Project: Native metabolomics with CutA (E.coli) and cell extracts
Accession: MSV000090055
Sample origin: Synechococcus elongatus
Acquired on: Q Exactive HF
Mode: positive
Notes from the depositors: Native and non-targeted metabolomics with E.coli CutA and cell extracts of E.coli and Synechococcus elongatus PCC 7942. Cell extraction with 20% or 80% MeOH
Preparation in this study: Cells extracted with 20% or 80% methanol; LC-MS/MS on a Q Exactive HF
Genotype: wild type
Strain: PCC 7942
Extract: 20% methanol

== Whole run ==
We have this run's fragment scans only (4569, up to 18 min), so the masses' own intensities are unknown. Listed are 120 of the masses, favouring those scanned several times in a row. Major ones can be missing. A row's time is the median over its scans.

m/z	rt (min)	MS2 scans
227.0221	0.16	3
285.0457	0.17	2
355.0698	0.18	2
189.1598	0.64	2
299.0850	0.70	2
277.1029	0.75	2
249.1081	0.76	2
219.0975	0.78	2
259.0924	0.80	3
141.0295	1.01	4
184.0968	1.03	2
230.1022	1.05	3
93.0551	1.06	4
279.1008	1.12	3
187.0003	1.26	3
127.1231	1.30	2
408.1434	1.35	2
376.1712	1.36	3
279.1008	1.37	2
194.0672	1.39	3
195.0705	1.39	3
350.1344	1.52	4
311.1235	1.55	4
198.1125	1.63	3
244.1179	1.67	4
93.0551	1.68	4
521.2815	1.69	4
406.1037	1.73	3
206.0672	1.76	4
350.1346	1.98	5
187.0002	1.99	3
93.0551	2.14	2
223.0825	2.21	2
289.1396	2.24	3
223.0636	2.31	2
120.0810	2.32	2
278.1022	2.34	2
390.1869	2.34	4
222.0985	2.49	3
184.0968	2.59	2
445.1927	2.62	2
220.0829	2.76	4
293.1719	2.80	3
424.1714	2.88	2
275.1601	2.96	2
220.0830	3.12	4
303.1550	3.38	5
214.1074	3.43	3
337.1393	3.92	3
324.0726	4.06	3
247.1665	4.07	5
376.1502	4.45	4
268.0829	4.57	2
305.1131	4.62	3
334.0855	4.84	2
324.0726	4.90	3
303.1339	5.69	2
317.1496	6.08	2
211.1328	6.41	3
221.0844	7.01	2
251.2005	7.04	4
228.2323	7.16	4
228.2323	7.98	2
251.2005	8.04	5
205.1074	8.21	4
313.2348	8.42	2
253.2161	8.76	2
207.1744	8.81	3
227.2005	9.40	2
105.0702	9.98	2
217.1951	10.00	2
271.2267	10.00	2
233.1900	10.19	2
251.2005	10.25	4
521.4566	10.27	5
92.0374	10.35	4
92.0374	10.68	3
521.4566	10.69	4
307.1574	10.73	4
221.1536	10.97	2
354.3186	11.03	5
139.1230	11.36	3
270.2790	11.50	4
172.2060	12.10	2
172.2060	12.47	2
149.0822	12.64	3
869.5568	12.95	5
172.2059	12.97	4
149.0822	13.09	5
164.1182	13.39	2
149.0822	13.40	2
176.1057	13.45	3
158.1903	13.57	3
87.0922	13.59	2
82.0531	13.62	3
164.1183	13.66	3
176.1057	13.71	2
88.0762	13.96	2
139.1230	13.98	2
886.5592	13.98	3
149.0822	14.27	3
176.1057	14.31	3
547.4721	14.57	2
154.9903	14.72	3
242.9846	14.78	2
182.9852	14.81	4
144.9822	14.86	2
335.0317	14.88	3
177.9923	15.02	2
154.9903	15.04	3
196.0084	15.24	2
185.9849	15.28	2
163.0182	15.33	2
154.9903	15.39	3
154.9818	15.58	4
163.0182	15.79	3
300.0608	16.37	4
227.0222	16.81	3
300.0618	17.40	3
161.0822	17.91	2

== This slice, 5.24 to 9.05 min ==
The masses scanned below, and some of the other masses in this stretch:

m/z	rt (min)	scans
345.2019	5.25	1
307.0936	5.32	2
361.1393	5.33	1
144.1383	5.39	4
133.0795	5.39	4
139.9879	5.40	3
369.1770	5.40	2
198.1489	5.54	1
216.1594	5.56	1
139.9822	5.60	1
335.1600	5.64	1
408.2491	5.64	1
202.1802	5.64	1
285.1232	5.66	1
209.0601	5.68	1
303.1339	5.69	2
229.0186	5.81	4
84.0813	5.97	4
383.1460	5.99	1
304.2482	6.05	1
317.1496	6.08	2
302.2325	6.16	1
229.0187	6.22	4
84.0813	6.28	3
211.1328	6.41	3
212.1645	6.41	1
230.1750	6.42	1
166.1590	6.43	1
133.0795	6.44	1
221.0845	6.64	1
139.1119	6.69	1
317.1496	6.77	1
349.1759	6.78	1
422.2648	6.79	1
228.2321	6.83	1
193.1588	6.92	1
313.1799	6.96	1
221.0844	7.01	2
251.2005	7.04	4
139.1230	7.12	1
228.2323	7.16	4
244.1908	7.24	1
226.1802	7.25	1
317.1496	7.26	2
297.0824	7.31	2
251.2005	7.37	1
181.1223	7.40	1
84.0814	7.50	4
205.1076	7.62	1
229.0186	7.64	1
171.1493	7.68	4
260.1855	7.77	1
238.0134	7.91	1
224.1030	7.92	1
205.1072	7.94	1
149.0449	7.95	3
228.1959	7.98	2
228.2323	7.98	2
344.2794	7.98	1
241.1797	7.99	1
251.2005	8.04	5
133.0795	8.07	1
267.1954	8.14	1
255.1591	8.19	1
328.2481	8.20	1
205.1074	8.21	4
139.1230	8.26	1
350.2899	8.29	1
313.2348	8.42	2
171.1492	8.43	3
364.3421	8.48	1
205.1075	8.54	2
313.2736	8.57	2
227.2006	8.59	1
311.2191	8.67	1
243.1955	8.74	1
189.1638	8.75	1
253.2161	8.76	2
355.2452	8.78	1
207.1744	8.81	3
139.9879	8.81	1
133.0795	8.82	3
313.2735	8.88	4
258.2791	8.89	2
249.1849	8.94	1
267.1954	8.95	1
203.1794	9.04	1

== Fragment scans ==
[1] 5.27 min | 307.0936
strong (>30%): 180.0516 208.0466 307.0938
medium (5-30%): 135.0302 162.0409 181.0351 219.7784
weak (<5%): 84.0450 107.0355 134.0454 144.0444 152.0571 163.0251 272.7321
By mass alone: 162.0409 C6H4N5O+, 135.0302 C5H3N4O+.

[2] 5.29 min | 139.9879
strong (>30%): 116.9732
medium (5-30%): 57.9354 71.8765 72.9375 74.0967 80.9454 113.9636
Likely inorganic or metal-containing ion. A better scan would help confirm this. Estimated probability 0.78.

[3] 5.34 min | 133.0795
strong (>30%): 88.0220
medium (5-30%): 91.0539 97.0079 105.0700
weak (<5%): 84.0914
[M+H]+ of C5H12N2S; best candidate, uncertain: Tetramethylthiourea, CN(C)C(=S)N(C)C. Estimated probability 0.54. Class: Thioureas.
Structure candidates for C5H12N2S [M+H]+, most likely first: Tetramethylthiourea, CN(C)C(=S)N(C)C: 0.54; something else: 0.46
Fragment ions: 88.0220 = C3H6NS+ loss of C2H7N

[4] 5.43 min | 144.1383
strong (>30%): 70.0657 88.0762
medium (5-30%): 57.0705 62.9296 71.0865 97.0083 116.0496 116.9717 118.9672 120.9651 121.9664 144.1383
Ion C8H18NO+, likely [M+H]+ of C8H17NO; structure open. A better scan would help confirm this. Estimated probability 0.84.
Fragment ions: 144.1383 = C8H18NO+ (precursor); 88.0762 = C4H10NO+ loss of C4H8; 71.0865 = C5H11+ loss of C3H7NO; 70.0657 = C4H8N+ loss of C4H10O; 57.0705 = C4H9+ loss of C4H9NO

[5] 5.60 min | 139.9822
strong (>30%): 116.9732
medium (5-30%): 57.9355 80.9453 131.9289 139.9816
Likely inorganic or metal-containing ion. Estimated probability 0.65.

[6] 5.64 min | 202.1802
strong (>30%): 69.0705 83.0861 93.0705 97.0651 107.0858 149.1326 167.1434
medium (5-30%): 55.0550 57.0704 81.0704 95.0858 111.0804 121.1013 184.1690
Ion C11H24NO2+, likely [M+H]+ of C11H23NO2; structure open. Estimated probability 0.81.
Structure candidates for C11H23NO2 [M+H]+, most likely first: 11-hydroxyundecanamide, NC(=O)CCCCCCCCCCO: 0.06; 3-hydroxyundecanamide, CCCCCCCCC(O)CC(N)=O: 0.06; 11-aminoundecanoicacid, NCCCCCCCCCCC(=O)O: 0.05; something else: 0.83
Fragment ions: 184.1690 = C11H22NO+ loss of H2O; 167.1434 = C11H19O+ loss of H2O + NH3; 149.1326 = C11H17+ loss of 2 H2O + NH3; 121.1013 = C9H13+; 111.0804 = C7H11O+; 107.0858 = C8H11+; 97.0651 = C6H9O+; 95.0858 = C7H11+; 93.0705 = C7H9+; 83.0861 = C6H11+ loss of C5H13NO2; 81.0704 = C6H9+; 69.0705 = C5H9+ loss of C6H15NO2; 57.0704 = C4H9+ loss of C7H15NO2; 55.0550 = C4H7+ loss of C7H17NO2

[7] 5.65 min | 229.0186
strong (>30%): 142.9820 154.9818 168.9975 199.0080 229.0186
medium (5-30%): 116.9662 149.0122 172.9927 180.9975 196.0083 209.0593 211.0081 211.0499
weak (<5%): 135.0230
Neutral losses: H2O to 211.0081, CH2O to 199.0080, C2H4O2 to 168.9975.

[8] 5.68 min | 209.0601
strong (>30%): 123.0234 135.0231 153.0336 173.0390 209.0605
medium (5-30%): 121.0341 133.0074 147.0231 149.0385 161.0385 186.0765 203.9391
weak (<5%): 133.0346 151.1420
Neutral losses: 2 H2O to 173.0390. Tentative formulas, best first: C14H9O2+ 0.67.

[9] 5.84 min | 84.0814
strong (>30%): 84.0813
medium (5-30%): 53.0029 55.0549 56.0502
Best ion formula, uncertain: C5H10N+. Estimated probability 0.88.
Structure candidates for C5H9N [M+H]+, most likely first: 2-methyl-1-azabicyclo[1.1.1]pentane, CC1C2CN1C2: 0.10; 1,2,3,6-Tetrahydropyridine, C1=CCNCC1: 0.07; 2-Methylbutyronitrile, CCC(C)C#N: 0.05; something else: 0.78
Fragment ions: 84.0813 = C5H10N+ (precursor); 56.0502 = C3H6N+ loss of C2H4; 55.0549 = C4H7+ loss of CH3N

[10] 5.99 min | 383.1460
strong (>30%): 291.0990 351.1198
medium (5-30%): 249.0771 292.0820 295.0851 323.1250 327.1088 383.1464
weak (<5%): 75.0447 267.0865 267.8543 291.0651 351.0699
Neutral losses: CH4O to 351.1198.

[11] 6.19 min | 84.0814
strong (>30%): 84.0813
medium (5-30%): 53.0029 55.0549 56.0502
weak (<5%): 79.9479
Best ion formula, uncertain: C5H10N+. Estimated probability 0.88.
Structure candidates for C5H9N [M+H]+, most likely first: 2-methyl-1-azabicyclo[1.1.1]pentane, CC1C2CN1C2: 0.10; 1,2,3,6-Tetrahydropyridine, C1=CCNCC1: 0.07; 2-Methylbutyronitrile, CCC(C)C#N: 0.05; something else: 0.78
Fragment ions: 84.0813 = C5H10N+ (precursor); 56.0502 = C3H6N+ loss of C2H4; 55.0549 = C4H7+ loss of CH3N

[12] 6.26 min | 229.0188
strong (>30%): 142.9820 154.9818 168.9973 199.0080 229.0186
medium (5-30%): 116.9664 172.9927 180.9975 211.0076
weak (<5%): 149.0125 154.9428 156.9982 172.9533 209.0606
Neutral losses: H2O to 211.0076, CH2O to 199.0080, C2H4O2 to 168.9973.

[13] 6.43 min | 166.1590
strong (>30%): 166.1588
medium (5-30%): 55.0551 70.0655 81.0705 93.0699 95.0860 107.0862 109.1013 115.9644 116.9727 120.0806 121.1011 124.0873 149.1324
Best ion formula, uncertain: C11H20N+. May be an in-source fragment. Estimated probability 0.88.
Fragment ions: 166.1588 = C11H20N+ (precursor); 149.1324 = C11H17+ loss of NH3; 121.1011 = C9H13+ loss of C2H7N; 109.1013 = C8H13+ loss of C3H7N; 107.0862 = C8H11+ loss of C3H9N; 95.0860 = C7H11+ loss of C4H9N; 93.0699 = C7H9+ loss of C4H11N; 81.0705 = C6H9+ loss of C5H11N; 70.0655 = C4H8N+ loss of C7H12; 55.0551 = C4H7+ loss of C7H13N

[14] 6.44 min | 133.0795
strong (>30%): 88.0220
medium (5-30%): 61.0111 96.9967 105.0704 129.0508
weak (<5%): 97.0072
[M+H]+ of C5H12N2S; best candidate, uncertain: Tetramethylthiourea, CN(C)C(=S)N(C)C. Estimated probability 0.53. Class: Thioureas.
Structure candidates for C5H12N2S [M+H]+, most likely first: Tetramethylthiourea, CN(C)C(=S)N(C)C: 0.53; something else: 0.47
Fragment ions: 88.0220 = C3H6NS+ loss of C2H7N; 61.0111 = C2H5S+ loss of C3H8N2

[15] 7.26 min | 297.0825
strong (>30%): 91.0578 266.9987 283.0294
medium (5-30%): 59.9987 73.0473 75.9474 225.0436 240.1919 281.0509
Probably not a sample metabolite as such: iron adduct ion, FeC10H25O4S+. Estimated probability 0.68.

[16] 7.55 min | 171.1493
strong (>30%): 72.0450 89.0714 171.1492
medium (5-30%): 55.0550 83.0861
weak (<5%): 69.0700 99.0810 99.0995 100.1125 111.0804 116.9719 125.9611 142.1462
Ion C9H19N2O+, likely [M+H]+ of C9H18N2O; structure open. Estimated probability 0.90.
Structure candidates for C9H18N2O [M+H]+, most likely first: 3-Cyclohexyl-1,1-dimethylurea, CN(C)C(=O)NC1CCCCC1: 0.28; something else: 0.72
Fragment ions: 171.1492 = C9H19N2O+ (precursor); 99.0810 = C6H11O+ loss of C3H8N2; 89.0714 = C3H9N2O+ loss of C6H10; 83.0861 = C6H11+ loss of C3H8N2O; 72.0450 = C3H6NO+ loss of C6H13N; 55.0550 = C4H7+ loss of C5H12N2O

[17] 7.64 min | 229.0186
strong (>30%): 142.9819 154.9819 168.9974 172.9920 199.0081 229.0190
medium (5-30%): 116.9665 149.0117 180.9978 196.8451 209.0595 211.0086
Neutral losses: H2O to 211.0086, CH2O to 199.0081, C2H4O2 to 168.9974.

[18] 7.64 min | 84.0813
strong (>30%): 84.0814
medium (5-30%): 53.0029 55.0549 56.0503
Best ion formula, uncertain: C5H10N+. Estimated probability 0.88.
Structure candidates for C5H9N [M+H]+, most likely first: 2-methyl-1-azabicyclo[1.1.1]pentane, CC1C2CN1C2: 0.10; 1,2,3,6-Tetrahydropyridine, C1=CCNCC1: 0.07; 2-Methylbutyronitrile, CCC(C)C#N: 0.05; something else: 0.78
Fragment ions: 84.0814 = C5H10N+ (precursor); 56.0503 = C3H6N+ loss of C2H4; 55.0549 = C4H7+ loss of CH3N

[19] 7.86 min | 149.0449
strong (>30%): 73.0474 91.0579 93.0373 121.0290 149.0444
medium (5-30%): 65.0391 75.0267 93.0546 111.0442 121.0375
By mass alone: 111.0442 C6H7O2+, 93.0546 C3H9O3+.

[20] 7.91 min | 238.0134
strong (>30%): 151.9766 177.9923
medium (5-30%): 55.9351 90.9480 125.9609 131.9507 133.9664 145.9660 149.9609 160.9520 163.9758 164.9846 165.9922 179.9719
Likely inorganic or metal-containing ion. Estimated probability 0.80.

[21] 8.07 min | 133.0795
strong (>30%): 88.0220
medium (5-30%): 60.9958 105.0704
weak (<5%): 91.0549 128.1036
[M+H]+ of C5H12N2S; best candidate, uncertain: Tetramethylthiourea, CN(C)C(=S)N(C)C. Estimated probability 0.54. Class: Thioureas.
Structure candidates for C5H12N2S [M+H]+, most likely first: Tetramethylthiourea, CN(C)C(=S)N(C)C: 0.54; something else: 0.46
Fragment ions: 88.0220 = C3H6NS+ loss of C2H7N

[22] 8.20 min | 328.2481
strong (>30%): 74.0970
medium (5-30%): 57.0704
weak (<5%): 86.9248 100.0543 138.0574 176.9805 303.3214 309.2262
Best ion formula, uncertain: C18H34NO4+. Estimated probability 0.87.
Fragment ions: 74.0970 = C4H12N+; 57.0704 = C4H9+

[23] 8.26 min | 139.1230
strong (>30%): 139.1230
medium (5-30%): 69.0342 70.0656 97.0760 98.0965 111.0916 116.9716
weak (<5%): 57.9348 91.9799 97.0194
Best ion formula, uncertain: C8H15N2+. Estimated probability 0.60.
Fragment ions: 139.1230 = C8H15N2+ (precursor); 111.0916 = C6H11N2+ loss of C2H4; 98.0965 = C6H12N+ loss of C2H3N; 97.0760 = C5H9N2+ loss of C3H6; 70.0656 = C4H8N+ loss of C4H7N

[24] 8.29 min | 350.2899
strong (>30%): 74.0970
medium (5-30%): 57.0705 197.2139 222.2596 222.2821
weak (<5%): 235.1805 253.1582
By mass alone: 74.0970 C4H12N+. Tentative formulas, best first: C18H40NO5+ 0.42.

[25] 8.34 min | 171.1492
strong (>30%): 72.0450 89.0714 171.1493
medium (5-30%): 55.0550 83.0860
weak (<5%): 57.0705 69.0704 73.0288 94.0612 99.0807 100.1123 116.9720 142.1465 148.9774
Ion C9H19N2O+, likely [M+H]+ of C9H18N2O; structure open. Estimated probability 0.90.
Structure candidates for C9H18N2O [M+H]+, most likely first: 3-Cyclohexyl-1,1-dimethylurea, CN(C)C(=O)NC1CCCCC1: 0.28; something else: 0.72
Fragment ions: 171.1493 = C9H19N2O+ (precursor); 99.0807 = C6H11O+ loss of C3H8N2; 89.0714 = C3H9N2O+ loss of C6H10; 83.0860 = C6H11+ loss of C3H8N2O; 72.0450 = C3H6NO+ loss of C6H13N; 55.0550 = C4H7+ loss of C5H12N2O

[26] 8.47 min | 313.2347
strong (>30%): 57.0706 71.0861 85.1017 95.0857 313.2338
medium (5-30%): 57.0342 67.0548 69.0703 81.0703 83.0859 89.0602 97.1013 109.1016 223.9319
By mass alone: 109.1016 C8H13+, 97.1013 C7H13+, 95.0857 C7H11+, 89.0602 C4H9O2+, 85.1017 C6H13+, 83.0859 C6H11+, 81.0703 C6H9+, 69.0703 C5H9+.

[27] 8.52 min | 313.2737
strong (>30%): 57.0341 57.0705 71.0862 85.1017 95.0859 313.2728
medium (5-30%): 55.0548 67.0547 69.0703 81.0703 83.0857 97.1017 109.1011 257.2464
Likely the lipid MG 16:0 (C19H38O4, [M+H-H2O]+). Estimated probability 0.84.
Fragment ions: 313.2728 = C19H37O3+ (precursor); 109.1011 = C8H13+; 97.1017 = C7H13+; 95.0859 = C7H11+; 85.1017 = C6H13+; 83.0857 = C6H11+; 81.0703 = C6H9+; 71.0862 = C5H11+; 69.0703 = C5H9+; 67.0547 = C5H7+; 57.0705 = C4H9+; 57.0341 = C3H5O+; 55.0548 = C4H7+

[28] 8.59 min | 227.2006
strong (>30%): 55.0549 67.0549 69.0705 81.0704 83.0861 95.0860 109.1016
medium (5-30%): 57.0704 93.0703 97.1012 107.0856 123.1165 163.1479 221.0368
Ion C14H27O2+, likely [M+H]+ of C14H26O2; structure open. Estimated probability 0.87.
Structure candidates for C14H26O2 [M+H]+, most likely first: oxacyclopentadecan-8-one, O=C1CCCCCCCOCCCCCC1: 0.06; 14-hydroxytetradec-9-en-2-one, CC(=O)CCCCCCC=CCCCCO: 0.05; tetradeca-5,9-diene-1,14-diol, OCCCCC=CCCC=CCCCCO: 0.04; something else: 0.85
Fragment ions: 163.1479 = C12H19+; 123.1165 = C9H15+ loss of C5H12O2; 109.1016 = C8H13+ loss of C6H14O2; 107.0856 = C8H11+; 97.1012 = C7H13+ loss of C7H14O2; 95.0860 = C7H11+ loss of C7H16O2; 93.0703 = C7H9+; 83.0861 = C6H11+ loss of C8H16O2; 81.0704 = C6H9+ loss of C8H18O2; 69.0705 = C5H9+ loss of C9H18O2; 67.0549 = C5H7+ loss of C9H20O2; 57.0704 = C4H9+ loss of C10H18O2; 55.0549 = C4H7+ loss of C10H20O2

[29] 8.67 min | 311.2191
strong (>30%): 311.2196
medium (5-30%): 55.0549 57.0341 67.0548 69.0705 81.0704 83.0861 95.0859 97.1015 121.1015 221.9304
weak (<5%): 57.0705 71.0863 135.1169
By mass alone: 97.1015 C7H13+, 95.0859 C7H11+, 83.0861 C6H11+, 81.0704 C6H9+, 69.0705 C5H9+, 67.0548 C5H7+, 57.0341 C3H5O+.

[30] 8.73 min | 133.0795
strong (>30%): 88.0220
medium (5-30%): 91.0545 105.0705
[M+H]+ of C5H12N2S; best candidate, uncertain: Tetramethylthiourea, CN(C)C(=S)N(C)C. Estimated probability 0.54. Class: Thioureas.
Structure candidates for C5H12N2S [M+H]+, most likely first: Tetramethylthiourea, CN(C)C(=S)N(C)C: 0.54; something else: 0.46
Fragment ions: 88.0220 = C3H6NS+ loss of C2H7N

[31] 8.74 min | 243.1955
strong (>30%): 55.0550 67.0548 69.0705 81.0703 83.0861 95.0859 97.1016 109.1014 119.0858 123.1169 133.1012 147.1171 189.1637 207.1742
Ion C14H27O3+, likely [M+H]+ of C14H26O3; structure open. Estimated probability 0.89.
Structure candidates for C14H26O3 [M+H]+, most likely first: 13-keto myristic acid, CC(=O)CCCCCCCCCCCC(=O)O: 0.12; something else: 0.88
Fragment ions: 207.1742 = C14H23O+ loss of 2 H2O; 189.1637 = C14H21+ loss of 3 H2O; 147.1171 = C11H15+; 133.1012 = C10H13+; 123.1169 = C9H15+ loss of C5H12O3; 119.0858 = C9H11+; 109.1014 = C8H13+ loss of C6H14O3; 97.1016 = C7H13+ loss of C7H14O3; 95.0859 = C7H11+ loss of C7H16O3; 83.0861 = C6H11+ loss of C8H16O3; 81.0703 = C6H9+ loss of C8H18O3; 69.0705 = C5H9+ loss of C9H18O3; 67.0548 = C5H7+ loss of C9H20O3; 55.0550 = C4H7+ loss of C10H20O3

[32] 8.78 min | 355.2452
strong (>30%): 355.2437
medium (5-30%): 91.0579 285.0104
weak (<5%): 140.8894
Likely siloxane background ion. A better scan would help confirm this. Estimated probability 0.93.

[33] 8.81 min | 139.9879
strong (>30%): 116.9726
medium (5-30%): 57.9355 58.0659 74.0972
Likely inorganic or metal-containing ion. A better scan would help confirm this. Estimated probability 0.78.

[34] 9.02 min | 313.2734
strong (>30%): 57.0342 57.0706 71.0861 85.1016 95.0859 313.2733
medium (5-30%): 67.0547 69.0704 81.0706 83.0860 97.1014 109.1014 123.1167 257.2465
Likely the lipid MG 16:0 (C19H38O4, [M+H-H2O]+). Estimated probability 0.84.
Fragment ions: 313.2733 = C19H37O3+ (precursor); 123.1167 = C9H15+ loss of C10H22O3; 109.1014 = C8H13+; 97.1014 = C7H13+; 95.0859 = C7H11+; 85.1016 = C6H13+; 83.0860 = C6H11+; 81.0706 = C6H9+; 71.0861 = C5H11+; 69.0704 = C5H9+; 67.0547 = C5H7+; 57.0706 = C4H9+; 57.0342 = C3H5O+

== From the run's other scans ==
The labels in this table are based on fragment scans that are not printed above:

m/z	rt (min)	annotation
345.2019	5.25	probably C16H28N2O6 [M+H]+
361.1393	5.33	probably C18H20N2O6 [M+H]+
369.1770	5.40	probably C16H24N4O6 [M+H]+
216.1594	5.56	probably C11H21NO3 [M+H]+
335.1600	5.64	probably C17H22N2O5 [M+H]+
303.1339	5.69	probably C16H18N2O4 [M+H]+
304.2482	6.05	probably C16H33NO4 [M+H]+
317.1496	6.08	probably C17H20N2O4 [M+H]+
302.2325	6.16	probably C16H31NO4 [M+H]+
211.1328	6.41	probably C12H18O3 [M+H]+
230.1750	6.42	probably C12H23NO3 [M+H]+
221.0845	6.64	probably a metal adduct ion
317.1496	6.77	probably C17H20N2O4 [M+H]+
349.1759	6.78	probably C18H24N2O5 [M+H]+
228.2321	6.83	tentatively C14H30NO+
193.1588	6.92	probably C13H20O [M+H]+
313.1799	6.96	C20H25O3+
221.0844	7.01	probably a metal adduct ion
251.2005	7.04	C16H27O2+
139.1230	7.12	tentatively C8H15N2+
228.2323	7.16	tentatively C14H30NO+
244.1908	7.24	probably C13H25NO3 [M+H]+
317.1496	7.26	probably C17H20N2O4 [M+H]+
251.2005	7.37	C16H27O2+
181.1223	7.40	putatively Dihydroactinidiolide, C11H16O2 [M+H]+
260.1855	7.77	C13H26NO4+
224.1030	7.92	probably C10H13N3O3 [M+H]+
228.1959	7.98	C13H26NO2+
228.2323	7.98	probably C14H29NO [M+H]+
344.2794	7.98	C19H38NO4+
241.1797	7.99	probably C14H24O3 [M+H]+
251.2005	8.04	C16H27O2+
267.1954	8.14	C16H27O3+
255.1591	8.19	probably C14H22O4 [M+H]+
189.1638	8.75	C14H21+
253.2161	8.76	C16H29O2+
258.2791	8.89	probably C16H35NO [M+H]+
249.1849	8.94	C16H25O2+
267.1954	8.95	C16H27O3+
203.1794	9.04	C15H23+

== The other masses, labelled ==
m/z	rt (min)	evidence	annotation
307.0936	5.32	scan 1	no label
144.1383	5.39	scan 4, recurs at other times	probably C8H17NO [M+H]+ (perhaps background, or a peak's tail)
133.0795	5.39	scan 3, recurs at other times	tentatively Tetramethylthiourea, C5H12N2S [M+H]+, usually a lab contaminant (perhaps background, or a peak's tail)
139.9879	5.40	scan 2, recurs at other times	probably an inorganic or metal-containing ion (perhaps background, or a peak's tail)
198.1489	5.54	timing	probably [M+H-H2O]+ of the molecule that gives 216.1594 (C11H21NO3)
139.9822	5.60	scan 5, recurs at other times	probably an inorganic or metal-containing ion (perhaps background, or a peak's tail)
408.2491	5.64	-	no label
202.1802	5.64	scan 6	probably C11H23NO2 [M+H]+
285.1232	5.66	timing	probably [M+H-H2O]+ of the molecule that gives 303.1339 (C16H18N2O4)
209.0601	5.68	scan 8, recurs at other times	no label (perhaps background, or a peak's tail)
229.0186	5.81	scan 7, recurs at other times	no label (perhaps background, or a peak's tail)
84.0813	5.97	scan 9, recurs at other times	tentatively C5H10N+ (perhaps background, or a peak's tail)
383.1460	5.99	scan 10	no label
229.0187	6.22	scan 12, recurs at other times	no label (perhaps background, or a peak's tail)
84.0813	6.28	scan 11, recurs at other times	tentatively C5H10N+ (perhaps background, or a peak's tail)
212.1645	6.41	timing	probably [M+H-H2O]+ of the molecule that gives 230.1750 (C12H23NO3)
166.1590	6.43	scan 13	tentatively C11H20N+
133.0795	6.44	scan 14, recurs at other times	tentatively Tetramethylthiourea, C5H12N2S [M+H]+, usually a lab contaminant (perhaps background, or a peak's tail)
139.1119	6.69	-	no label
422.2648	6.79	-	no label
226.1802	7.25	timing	probably [M+H-H2O]+ of the molecule that gives 244.1908 (C13H25NO3)
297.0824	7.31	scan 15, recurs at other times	probably an iron adduct ion (perhaps background, or a peak's tail)
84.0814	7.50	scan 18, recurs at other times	tentatively C5H10N+ (perhaps background, or a peak's tail)
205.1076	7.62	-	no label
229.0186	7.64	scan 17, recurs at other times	no label (perhaps background, or a peak's tail)
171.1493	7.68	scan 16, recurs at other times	probably C9H18N2O [M+H]+ (perhaps background, or a peak's tail)
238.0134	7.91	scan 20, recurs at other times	probably an inorganic or metal-containing ion (perhaps background, or a peak's tail)
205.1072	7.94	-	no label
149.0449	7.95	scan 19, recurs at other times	no label (perhaps background, or a peak's tail)
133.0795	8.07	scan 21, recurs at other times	tentatively Tetramethylthiourea, C5H12N2S [M+H]+, usually a lab contaminant (perhaps background, or a peak's tail)
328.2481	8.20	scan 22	tentatively C18H34NO4+
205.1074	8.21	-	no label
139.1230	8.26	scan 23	tentatively C8H15N2+
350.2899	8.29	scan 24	no label
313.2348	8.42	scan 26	no label
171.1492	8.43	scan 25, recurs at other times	probably C9H18N2O [M+H]+ (perhaps background, or a peak's tail)
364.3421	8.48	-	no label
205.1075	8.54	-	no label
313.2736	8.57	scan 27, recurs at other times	likely MG 16:0, C19H38O4 [M+H-H2O]+ (perhaps background, or a peak's tail)
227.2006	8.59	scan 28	probably C14H26O2 [M+H]+
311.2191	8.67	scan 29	no label
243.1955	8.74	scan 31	probably C14H26O3 [M+H]+
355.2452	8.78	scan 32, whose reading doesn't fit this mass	no label
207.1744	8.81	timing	probably [M+H-2H2O]+ of the molecule that gives 243.1955 (C14H26O3)
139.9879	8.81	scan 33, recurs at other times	probably an inorganic or metal-containing ion (perhaps background, or a peak's tail)
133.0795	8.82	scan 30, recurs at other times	tentatively Tetramethylthiourea, C5H12N2S [M+H]+, usually a lab contaminant (perhaps background, or a peak's tail)
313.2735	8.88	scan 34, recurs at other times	likely MG 16:0, C19H38O4 [M+H-H2O]+ (perhaps background, or a peak's tail)

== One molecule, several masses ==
- At 5.56 min, 2 masses probably come from one molecule, C11H21NO3: 216.1594 [M+H]+ and 198.1489 [M+H-H2O]+.
- At 5.69 min, 2 masses probably come from one molecule, C16H18N2O4: 303.1339 [M+H]+ and 285.1232 [M+H-H2O]+.
- At 6.42 min, 2 masses probably come from one molecule, C12H23NO3: 230.1750 [M+H]+ and 212.1645 [M+H-H2O]+.
- At 7.24 min, 2 masses probably come from one molecule, C13H25NO3: 244.1908 [M+H]+ and 226.1802 [M+H-H2O]+.
- At 8.74 min, 2 masses probably come from one molecule, C14H26O3: 243.1955 [M+H]+ and 207.1744 [M+H-2H2O]+.